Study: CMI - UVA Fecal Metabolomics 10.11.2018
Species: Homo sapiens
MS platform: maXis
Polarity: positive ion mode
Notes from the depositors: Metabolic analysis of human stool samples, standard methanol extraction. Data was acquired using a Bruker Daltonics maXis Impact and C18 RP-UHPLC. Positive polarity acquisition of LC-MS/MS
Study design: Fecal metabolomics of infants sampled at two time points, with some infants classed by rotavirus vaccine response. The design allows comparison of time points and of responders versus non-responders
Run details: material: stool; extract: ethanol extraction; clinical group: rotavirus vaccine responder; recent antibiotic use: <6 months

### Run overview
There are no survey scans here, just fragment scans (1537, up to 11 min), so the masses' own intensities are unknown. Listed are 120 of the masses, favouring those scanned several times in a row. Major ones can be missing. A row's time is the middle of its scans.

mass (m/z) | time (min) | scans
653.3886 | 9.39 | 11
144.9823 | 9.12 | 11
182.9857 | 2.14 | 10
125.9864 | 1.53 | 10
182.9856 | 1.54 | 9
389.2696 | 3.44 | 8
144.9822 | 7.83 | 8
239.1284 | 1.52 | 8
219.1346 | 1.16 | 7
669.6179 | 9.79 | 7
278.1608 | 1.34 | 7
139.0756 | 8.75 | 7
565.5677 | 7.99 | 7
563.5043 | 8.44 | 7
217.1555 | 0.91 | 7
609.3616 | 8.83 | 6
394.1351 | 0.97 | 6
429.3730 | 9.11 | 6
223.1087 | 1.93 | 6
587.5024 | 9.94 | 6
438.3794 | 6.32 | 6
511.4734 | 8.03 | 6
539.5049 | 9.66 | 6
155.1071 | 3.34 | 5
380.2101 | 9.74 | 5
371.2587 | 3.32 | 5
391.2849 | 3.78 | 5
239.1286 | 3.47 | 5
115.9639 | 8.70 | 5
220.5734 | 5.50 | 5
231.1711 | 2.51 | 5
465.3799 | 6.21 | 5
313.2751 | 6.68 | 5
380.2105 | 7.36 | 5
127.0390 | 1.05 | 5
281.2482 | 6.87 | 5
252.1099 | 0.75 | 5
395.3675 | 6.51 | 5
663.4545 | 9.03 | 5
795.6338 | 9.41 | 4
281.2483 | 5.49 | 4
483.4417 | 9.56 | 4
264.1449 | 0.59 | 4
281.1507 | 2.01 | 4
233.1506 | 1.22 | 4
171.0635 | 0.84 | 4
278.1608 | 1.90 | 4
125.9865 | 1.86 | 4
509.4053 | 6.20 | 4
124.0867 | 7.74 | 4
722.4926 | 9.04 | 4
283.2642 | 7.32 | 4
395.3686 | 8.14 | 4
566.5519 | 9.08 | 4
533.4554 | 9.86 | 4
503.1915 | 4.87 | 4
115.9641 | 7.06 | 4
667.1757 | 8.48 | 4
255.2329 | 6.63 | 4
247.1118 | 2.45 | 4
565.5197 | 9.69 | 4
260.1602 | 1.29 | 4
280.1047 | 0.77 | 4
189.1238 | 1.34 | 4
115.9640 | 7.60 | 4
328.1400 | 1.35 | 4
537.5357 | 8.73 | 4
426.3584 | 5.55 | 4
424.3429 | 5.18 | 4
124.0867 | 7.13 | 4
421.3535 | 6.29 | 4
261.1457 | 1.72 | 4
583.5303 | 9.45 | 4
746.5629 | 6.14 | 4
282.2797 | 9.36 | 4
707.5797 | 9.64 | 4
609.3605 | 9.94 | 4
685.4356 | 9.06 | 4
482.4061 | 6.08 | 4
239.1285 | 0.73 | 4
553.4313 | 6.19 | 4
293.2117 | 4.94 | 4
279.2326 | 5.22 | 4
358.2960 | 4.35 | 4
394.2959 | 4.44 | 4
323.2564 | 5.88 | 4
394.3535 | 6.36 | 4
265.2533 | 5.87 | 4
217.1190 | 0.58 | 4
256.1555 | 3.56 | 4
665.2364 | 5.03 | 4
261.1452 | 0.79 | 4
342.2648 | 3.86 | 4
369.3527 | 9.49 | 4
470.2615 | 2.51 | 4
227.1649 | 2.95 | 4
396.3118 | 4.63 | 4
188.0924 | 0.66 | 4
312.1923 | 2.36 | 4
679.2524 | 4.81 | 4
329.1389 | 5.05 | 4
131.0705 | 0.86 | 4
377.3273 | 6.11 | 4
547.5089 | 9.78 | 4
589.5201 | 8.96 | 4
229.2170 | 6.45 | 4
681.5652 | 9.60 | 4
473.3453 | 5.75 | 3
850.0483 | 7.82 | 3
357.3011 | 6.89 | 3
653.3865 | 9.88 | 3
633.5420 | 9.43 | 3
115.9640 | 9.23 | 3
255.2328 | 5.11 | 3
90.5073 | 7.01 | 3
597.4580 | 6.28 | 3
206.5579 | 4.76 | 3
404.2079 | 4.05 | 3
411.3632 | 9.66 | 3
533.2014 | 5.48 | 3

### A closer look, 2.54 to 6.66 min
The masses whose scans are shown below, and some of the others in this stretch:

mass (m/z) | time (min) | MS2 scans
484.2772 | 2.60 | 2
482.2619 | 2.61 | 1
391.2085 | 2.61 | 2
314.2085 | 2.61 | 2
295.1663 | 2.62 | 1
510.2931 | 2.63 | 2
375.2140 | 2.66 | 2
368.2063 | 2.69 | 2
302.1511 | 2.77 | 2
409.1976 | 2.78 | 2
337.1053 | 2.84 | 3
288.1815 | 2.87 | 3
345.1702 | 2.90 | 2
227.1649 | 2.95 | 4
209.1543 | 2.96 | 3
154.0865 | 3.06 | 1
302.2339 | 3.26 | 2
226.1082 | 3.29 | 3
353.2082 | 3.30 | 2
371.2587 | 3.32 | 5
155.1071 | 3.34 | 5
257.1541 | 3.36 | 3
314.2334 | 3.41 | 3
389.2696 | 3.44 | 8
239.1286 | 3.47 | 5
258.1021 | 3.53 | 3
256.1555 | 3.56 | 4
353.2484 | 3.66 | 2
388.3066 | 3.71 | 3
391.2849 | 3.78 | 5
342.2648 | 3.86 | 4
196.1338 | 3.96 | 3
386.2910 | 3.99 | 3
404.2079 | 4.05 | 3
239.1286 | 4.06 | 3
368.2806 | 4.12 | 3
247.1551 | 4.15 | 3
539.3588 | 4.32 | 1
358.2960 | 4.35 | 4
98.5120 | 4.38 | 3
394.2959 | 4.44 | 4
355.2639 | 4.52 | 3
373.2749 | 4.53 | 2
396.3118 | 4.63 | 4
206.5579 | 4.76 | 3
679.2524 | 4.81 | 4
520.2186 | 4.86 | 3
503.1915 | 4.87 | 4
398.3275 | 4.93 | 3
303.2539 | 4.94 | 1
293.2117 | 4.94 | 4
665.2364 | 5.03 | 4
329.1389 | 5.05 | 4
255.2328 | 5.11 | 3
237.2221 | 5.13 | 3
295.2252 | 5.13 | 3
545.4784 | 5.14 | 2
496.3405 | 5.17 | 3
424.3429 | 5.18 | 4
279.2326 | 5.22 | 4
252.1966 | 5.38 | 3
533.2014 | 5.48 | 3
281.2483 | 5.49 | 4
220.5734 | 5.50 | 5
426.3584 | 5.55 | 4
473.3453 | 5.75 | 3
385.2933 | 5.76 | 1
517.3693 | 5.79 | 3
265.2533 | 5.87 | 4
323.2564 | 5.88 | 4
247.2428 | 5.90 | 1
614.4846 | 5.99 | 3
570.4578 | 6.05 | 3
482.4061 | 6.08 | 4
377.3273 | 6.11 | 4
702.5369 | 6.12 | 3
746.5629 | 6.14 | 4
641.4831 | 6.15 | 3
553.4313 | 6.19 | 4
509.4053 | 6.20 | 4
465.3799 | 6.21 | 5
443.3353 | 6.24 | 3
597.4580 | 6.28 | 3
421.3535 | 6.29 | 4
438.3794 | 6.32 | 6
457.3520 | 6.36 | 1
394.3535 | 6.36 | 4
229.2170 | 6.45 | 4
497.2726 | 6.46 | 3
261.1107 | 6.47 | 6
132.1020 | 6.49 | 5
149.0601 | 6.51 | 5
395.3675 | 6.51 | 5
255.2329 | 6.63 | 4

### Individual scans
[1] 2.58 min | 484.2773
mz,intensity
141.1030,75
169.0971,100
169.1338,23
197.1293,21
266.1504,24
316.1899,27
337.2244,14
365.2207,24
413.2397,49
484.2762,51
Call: Likely formula C22H37N5O7 ([M+H]+, ion C22H38N5O7+). Estimated probability 0.76.
Chance of each structure for C22H37N5O7 [M+H]+:
- CCC(C)C(NC(=O)C1CCCN1C(=O)C(C)NC(=O)C1CCCN1)C(=O)NC(CO)C(=O)O (in silico) 0.11
- CC(NC(=O)C1CCCN1C(=O)C(NC(=O)C1CCCN1)C(C)C)C(=O)NC(C(=O)O)C(C)O 0.04
- CC(C)CC(NC(=O)C1CCCN1C(=O)C(C)N)C(=O)N1CCCC1C(=O)NC(CO)C(=O)O (in silico) 0.03
- none of these 0.82
Peaks:
- 484.2762 precursor
- 413.2397 C19H33N4O6+ loss of C3H5NO
- 337.2244 C17H29N4O3+ loss of C5H9NO4
- 316.1899 C17H24N4O2+•
- 266.1504 C13H20N3O3+
- 197.1293 C10H17N2O2+
- 169.1338 C9H17N2O+
- 169.0971 C8H13N2O2+
- 141.1030 C7H13N2O+

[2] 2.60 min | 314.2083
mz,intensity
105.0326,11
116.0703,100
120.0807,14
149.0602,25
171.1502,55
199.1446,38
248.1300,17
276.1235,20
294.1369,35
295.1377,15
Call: Tentatively Val-Val-Pro, CC(C)C(N)C(=O)NC(C(=O)N1CCCC1C(=O)O)C(C)C or a related isomer (C15H27N3O4, [M+H]+). Estimated probability 0.51.
Chance of each structure for C15H27N3O4 [M+H]+:
- Val-Val-Pro, CC(C)C(N)C(=O)NC(C(=O)N1CCCC1C(=O)O)C(C)C 0.32
- none of these 0.68
Peaks:
- 199.1446 C10H19N2O2+ loss of C5H9NO2
- 171.1502 C9H19N2O+ loss of C6H9NO3
- 149.0602 C9H9O2+
- 120.0807 C8H10N+ loss of C7H18N2O4
- 116.0703 C5H10NO2+ loss of C10H18N2O2
- 105.0326 C5H3N3+•

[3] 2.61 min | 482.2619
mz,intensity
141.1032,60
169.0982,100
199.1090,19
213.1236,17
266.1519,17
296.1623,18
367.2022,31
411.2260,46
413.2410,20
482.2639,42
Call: No formula scored well. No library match.

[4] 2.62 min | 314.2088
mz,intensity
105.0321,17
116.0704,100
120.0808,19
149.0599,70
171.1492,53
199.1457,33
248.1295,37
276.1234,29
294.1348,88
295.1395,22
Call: Fragments with one fitting formula: 171.1492 C9H19N2O+, 120.0808 C8H10N+, 116.0704 C5H10NO2+. Often a marker: 120.0808 (phenylalanine immonium); isomers are possible. No formula scored well. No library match.

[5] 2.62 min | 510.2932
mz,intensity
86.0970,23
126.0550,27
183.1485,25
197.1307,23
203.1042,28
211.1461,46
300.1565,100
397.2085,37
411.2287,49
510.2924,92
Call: Fragments with one fitting formula: 126.0550 C6H8NO2+, 86.0970 C5H12N+. Often a marker: 86.0970 (leucine or isoleucine immonium); isomers are possible. No formula scored well. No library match.

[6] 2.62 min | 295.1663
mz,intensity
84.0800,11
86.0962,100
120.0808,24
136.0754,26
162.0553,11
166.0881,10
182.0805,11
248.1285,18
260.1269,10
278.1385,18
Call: Likely formula C15H22N2O4 ([M+H]+, ion C15H23N2O4+). Estimated probability 0.88.
Chance of each structure for C15H22N2O4 [M+H]+:
- H-Leu-Tyr-OH, CC(C)CC(N)C(=O)NC(Cc1ccc(O)cc1)C(=O)O 0.18
- Ile-Tyr, CCC(C)C(N)C(=O)NC(Cc1ccc(O)cc1)C(=O)O 0.09
- none of these 0.73
Peaks:
- 278.1385 C15H20NO4+ loss of NH3
- 248.1285 C14H18NO3+ loss of CH5NO
- 182.0805 C9H12NO3+ loss of C6H11NO
- 162.0553 C9H8NO2+ loss of C6H15NO2
- 136.0754 C8H10NO+ loss of C7H13NO3
- 120.0808 C8H10N+ loss of C7H13NO4
- 86.0962 C5H12N+
- 84.0800 C5H10N+

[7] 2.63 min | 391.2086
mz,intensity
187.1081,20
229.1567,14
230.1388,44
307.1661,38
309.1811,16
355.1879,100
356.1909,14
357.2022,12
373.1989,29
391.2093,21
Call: Likely formula C17H30N2O8 ([M+H]+, ion C17H31N2O8+).

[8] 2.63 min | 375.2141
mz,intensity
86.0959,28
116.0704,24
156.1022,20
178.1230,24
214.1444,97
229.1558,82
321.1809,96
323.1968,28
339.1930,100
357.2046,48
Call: Composition C17H31N2O7+; not identified further. Possibly formed in the source. Estimated probability 0.96.
Peaks:
- 321.1809 C17H25N2O4+ loss of 3 H2O
- 229.1558 C11H21N2O3+ loss of C6H10O4
- 214.1444 C11H20NO3+ loss of C6H11NO4
- 178.1230 C11H16NO+ loss of C6H15NO6
- 156.1022 C8H14NO2+
- 116.0704 C5H10NO2+
- 86.0959 C5H12N+

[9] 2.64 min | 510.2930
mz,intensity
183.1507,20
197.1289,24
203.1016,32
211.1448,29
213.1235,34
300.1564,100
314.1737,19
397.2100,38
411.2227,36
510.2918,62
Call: No formula scored well. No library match.

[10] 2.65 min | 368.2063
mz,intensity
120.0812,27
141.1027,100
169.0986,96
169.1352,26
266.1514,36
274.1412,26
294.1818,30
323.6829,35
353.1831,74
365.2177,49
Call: Fragments with one fitting formula: 141.1027 C7H13N2O+, 120.0812 C8H10N+. Often a marker: 120.0812 (phenylalanine immonium); isomers are possible. No formula scored well. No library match.

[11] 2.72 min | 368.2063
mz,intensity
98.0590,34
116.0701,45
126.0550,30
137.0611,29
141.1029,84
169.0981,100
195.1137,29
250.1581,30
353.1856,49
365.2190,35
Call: Fragments with one fitting formula: 126.0550 C6H8NO2+. No formula scored well. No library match.

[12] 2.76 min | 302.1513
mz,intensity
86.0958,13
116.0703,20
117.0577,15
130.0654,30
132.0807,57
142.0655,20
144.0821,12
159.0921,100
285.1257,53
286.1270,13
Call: Likely trp-pro, NC(Cc1c[nH]c2ccccc12)C(=O)N1CCCC1C(=O)O or a close isomer (C16H19N3O3, [M+H]+). A better scan would help confirm this. Estimated probability 0.78.
Peaks:
- 159.0921 C10H11N2+ loss of C6H9NO3
- 142.0655 C10H8N+ loss of C6H12N2O3
- 132.0807 C9H10N+ loss of C7H10N2O3
- 130.0654 C9H8N+ loss of C7H12N2O3
- 117.0577 C8H7N+•
- 116.0703 C5H10NO2+ loss of C11H10N2O
- 86.0958 C5H12N+

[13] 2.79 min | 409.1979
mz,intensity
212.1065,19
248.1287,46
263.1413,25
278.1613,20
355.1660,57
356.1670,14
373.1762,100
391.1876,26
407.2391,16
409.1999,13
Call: Likely formula C20H28N2O7 ([M+H]+, ion C20H29N2O7+). Estimated probability 0.85.
Peaks:
- 409.1999 precursor
- 391.1876 C20H27N2O6+ loss of H2O
- 373.1762 C20H25N2O5+ loss of 2 H2O
- 355.1660 C20H23N2O4+ loss of 3 H2O
- 248.1287 C14H18NO3+ loss of C6H11NO4
- 212.1065 C14H14NO+ loss of C6H15NO6

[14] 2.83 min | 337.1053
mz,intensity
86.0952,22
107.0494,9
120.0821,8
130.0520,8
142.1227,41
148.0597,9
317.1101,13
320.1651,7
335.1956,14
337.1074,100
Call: Fragments with one fitting formula: 142.1227 C8H16NO+, 107.0494 C7H7O+. No formula scored well. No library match.

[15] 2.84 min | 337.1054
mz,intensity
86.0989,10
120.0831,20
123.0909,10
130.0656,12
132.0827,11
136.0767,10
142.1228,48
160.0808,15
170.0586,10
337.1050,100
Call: Fragments with one fitting formula: 142.1228 C8H16NO+, 130.0656 C9H8N+. Often a marker: 130.0656 (indole methylene); isomers are possible. No formula scored well. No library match.

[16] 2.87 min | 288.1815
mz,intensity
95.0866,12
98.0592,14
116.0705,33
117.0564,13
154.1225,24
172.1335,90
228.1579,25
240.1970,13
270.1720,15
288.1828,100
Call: Fragments with one fitting formula: 172.1335 C9H18NO2+, 154.1225 C9H16NO+, 116.0705 C5H10NO2+. Tentative formulas, best first: C14H26NO5+, score 0.39. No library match.

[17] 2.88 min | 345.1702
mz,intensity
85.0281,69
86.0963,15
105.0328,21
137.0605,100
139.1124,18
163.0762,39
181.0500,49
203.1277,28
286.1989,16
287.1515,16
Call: Fragments with one fitting formula: 86.0963 C5H12N+, 85.0281 C4H5O2+. No formula scored well. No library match.

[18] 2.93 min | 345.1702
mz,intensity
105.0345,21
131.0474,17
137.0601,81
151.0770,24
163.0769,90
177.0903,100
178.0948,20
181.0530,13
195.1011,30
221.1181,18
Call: Fragments with one fitting formula: 137.0601 C8H9O2+. No formula scored well. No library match.

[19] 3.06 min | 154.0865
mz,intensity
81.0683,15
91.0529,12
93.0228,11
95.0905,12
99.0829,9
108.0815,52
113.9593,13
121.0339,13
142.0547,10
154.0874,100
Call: Composition C8H12NO2+; not identified further.

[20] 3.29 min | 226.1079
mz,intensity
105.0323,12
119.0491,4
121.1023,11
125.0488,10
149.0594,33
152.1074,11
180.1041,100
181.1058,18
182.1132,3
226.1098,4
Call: Likely formula C11H15NO4 ([M+H]+, ion C11H16NO4+).

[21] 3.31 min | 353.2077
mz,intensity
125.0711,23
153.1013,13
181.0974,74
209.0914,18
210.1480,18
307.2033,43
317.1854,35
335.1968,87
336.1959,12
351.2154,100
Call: Best ion formula, uncertain: C18H29N2O5+. Estimated probability 0.71.
Peaks:
- 335.1968 C18H27N2O4+ loss of H2O
- 317.1854 C18H25N2O3+ loss of 2 H2O
- 210.1480 C12H20NO2+ loss of C6H9NO3
- 209.0914 C10H13N2O3+ loss of C8H16O2
- 181.0974 C9H13N2O2+ loss of C9H16O3
- 125.0711 C6H9N2O+

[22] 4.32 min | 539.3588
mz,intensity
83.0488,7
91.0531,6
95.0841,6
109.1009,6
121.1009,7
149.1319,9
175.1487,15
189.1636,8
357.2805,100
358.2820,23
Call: Best ion formula, uncertain: C30H51O8+.

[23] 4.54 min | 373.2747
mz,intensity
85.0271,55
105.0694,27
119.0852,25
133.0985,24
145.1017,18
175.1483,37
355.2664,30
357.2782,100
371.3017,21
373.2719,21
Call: Composition C24H37O3+; not identified further.

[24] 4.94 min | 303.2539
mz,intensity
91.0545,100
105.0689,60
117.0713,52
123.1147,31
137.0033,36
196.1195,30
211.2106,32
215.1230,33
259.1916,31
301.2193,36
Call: Composition C17H35O4+; not identified further. Some main peaks are unassigned, so the spectrum may be mixed.

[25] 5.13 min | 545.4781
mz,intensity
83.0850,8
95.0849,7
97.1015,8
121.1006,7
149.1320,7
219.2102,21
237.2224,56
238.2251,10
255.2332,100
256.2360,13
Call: Composition C32H65O6+; not identified further.

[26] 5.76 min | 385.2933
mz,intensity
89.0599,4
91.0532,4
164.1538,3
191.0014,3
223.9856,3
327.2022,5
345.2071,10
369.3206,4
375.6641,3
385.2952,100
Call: Fragments with one fitting formula: 89.0599 C4H9O2+. Often a marker: 89.0599 (polyethylene glycol unit); isomers are possible. No formula scored well. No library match.

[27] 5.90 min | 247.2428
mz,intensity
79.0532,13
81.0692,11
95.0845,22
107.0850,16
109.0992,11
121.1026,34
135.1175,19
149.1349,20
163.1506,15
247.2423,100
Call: Composition C18H31+; not identified further. This ion alone may not settle the call.

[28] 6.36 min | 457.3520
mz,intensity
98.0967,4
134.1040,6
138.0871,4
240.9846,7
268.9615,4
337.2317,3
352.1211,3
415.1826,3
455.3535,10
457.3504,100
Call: Fragments with one fitting formula: 98.0967 C6H12N+. No formula scored well. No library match.

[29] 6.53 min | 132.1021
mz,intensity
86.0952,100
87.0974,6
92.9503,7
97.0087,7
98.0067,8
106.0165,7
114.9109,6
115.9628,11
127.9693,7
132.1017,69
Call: Composition C6H14NO2+; not identified further. A better scan would help confirm this.

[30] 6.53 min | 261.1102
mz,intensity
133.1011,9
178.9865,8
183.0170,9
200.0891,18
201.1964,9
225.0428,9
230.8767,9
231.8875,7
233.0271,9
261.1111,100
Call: Best ion formula, uncertain: C13H18NaO4+. A better scan would help confirm this.

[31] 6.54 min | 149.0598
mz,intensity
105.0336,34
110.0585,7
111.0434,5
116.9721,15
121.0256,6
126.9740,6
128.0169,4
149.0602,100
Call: Best ion formula, uncertain: C9H9O2+. Possibly formed in the source. Estimated probability 0.88.
Peaks:
- 149.0602 precursor
- 111.0434 C6H7O2+ loss of C3H2
- 105.0336 C7H5O+ loss of C2H4O

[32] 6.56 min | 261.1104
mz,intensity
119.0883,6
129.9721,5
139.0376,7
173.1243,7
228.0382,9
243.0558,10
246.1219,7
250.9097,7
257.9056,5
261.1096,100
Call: Best ion formula, uncertain: C13H18NaO4+. A better scan would help confirm this.

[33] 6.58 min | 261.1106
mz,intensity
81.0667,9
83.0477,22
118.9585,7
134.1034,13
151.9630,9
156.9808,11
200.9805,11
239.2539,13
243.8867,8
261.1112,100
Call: Best ion formula, uncertain: C13H18NaO4+. A better scan would help confirm this.

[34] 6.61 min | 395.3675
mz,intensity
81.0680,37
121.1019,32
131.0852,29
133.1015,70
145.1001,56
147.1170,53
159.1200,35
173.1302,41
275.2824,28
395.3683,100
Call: Composition C29H47+; not identified further. A better scan would help confirm this. Some main peaks are unassigned, so the spectrum may be mixed.

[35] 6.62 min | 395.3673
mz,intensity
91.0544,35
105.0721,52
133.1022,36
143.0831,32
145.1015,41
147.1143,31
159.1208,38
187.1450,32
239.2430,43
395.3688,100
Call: Composition C29H47+; not identified further. A better scan would help confirm this. Some main peaks are unassigned, so the spectrum may be mixed.

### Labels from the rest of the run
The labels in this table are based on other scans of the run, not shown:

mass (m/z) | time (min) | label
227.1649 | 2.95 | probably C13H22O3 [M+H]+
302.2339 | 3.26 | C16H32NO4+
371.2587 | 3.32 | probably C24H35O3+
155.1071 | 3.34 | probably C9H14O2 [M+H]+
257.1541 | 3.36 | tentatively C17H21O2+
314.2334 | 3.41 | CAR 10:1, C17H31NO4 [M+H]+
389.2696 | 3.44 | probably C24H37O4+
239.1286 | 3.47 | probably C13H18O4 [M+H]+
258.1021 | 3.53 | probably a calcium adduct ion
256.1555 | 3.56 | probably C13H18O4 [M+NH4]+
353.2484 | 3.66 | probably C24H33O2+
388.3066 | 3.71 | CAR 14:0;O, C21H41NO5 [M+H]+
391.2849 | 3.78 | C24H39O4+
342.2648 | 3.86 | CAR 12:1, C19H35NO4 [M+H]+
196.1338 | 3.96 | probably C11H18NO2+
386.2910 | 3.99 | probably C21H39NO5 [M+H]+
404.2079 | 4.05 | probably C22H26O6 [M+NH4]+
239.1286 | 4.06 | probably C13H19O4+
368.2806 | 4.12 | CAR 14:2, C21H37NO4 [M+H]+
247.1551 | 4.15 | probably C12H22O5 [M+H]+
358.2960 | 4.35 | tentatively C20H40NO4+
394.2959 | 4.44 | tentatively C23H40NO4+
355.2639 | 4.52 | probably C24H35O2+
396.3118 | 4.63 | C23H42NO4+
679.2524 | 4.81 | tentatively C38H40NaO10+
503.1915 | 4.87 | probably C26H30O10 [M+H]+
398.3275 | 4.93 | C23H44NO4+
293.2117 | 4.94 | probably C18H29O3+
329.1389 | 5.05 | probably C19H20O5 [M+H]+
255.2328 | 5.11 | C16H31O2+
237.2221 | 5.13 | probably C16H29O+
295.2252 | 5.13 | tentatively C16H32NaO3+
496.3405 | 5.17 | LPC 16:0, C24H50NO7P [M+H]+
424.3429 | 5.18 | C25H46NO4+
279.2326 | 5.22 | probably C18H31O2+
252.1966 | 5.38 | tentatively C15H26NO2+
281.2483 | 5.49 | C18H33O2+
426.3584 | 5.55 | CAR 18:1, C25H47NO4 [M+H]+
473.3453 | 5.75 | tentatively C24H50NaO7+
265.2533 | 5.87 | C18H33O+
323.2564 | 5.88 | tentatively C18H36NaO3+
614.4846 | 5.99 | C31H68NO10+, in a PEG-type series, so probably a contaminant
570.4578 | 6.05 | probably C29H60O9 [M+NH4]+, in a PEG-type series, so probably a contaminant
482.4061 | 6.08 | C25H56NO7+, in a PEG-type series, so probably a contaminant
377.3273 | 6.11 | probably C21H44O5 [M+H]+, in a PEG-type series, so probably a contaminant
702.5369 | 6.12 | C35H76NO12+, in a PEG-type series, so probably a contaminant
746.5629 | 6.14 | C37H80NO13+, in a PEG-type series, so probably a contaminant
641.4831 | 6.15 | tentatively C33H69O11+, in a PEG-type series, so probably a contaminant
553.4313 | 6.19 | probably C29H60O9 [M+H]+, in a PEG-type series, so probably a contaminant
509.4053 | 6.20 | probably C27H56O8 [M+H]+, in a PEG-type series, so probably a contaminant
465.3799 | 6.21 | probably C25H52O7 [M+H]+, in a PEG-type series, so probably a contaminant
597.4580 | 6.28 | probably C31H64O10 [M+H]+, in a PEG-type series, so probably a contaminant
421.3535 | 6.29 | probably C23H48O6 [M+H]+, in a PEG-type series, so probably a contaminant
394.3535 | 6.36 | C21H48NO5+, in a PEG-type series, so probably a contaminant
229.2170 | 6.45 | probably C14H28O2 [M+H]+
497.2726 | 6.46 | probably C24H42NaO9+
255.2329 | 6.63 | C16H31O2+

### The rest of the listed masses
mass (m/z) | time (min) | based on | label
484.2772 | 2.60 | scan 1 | probably C22H37N5O7 [M+H]+
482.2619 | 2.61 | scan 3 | unknown
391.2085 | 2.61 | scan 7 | probably C17H30N2O8 [M+H]+
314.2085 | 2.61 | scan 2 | tentatively Val-Val-Pro or an isomer, C15H27N3O4 [M+H]+
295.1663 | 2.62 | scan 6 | probably C15H22N2O4 [M+H]+
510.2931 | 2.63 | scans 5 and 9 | unknown
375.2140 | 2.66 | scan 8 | C17H31N2O7+
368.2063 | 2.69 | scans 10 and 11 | unknown
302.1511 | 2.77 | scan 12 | likely trp-pro or an isomer, C16H19N3O3 [M+H]+
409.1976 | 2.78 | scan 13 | probably C20H28N2O7 [M+H]+
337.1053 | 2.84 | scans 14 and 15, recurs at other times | unknown (perhaps background, or a peak's tail)
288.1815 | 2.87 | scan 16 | unknown
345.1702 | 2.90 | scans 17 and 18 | unknown
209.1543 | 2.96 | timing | probably [M+H-H2O]+ of the molecule that gives 227.1649 (C13H22O3)
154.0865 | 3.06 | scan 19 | probably C8H12NO2+
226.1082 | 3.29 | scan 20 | probably C11H15NO4 [M+H]+
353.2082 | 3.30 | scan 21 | tentatively C18H29N2O5+
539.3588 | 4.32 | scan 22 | tentatively C30H51O8+
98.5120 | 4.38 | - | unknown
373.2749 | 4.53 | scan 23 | probably C24H37O3+
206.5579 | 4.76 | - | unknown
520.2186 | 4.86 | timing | probably [M+NH4]+ of the molecule that gives 503.1915 (C26H30O10)
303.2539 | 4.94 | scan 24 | probably C17H35O4+ (the spectrum may be mixed)
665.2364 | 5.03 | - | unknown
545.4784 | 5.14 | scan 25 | probably C32H65O6+
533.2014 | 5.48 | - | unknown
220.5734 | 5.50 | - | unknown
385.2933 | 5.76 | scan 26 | unknown
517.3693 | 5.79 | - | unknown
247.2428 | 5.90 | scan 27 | probably C18H31+
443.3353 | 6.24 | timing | probably [M+Na]+ of the molecule that gives 421.3535 (C23H48O6), in a PEG-type series, so probably a contaminant
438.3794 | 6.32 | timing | probably [M+NH4]+ of the molecule that gives 421.3535 (C23H48O6), in a PEG-type series, so probably a contaminant
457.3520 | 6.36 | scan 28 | unknown
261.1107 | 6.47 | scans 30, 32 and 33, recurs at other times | tentatively C13H18NaO4+ (perhaps background, or a peak's tail)
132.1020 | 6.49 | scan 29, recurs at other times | probably C6H14NO2+ (perhaps background, or a peak's tail)
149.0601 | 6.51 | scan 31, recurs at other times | tentatively C9H9O2+ (perhaps background, or a peak's tail)
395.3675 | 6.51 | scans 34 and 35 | probably C29H47+ (the spectrum may be mixed)

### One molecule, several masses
- At 2.95 min, 2 masses probably come from one molecule, C13H22O3: 227.1649 [M+H]+ and 209.1543 [M+H-H2O]+.
- At 4.87 min, 2 masses probably come from one molecule, C26H30O10: 503.1915 [M+H]+ and 520.2186 [M+NH4]+.
- At 6.29 min, 3 masses probably come from one molecule, C23H48O6, in a PEG-type series, so probably a contaminant: 421.3535 [M+H]+, 443.3353 [M+Na]+ and 438.3794 [M+NH4]+.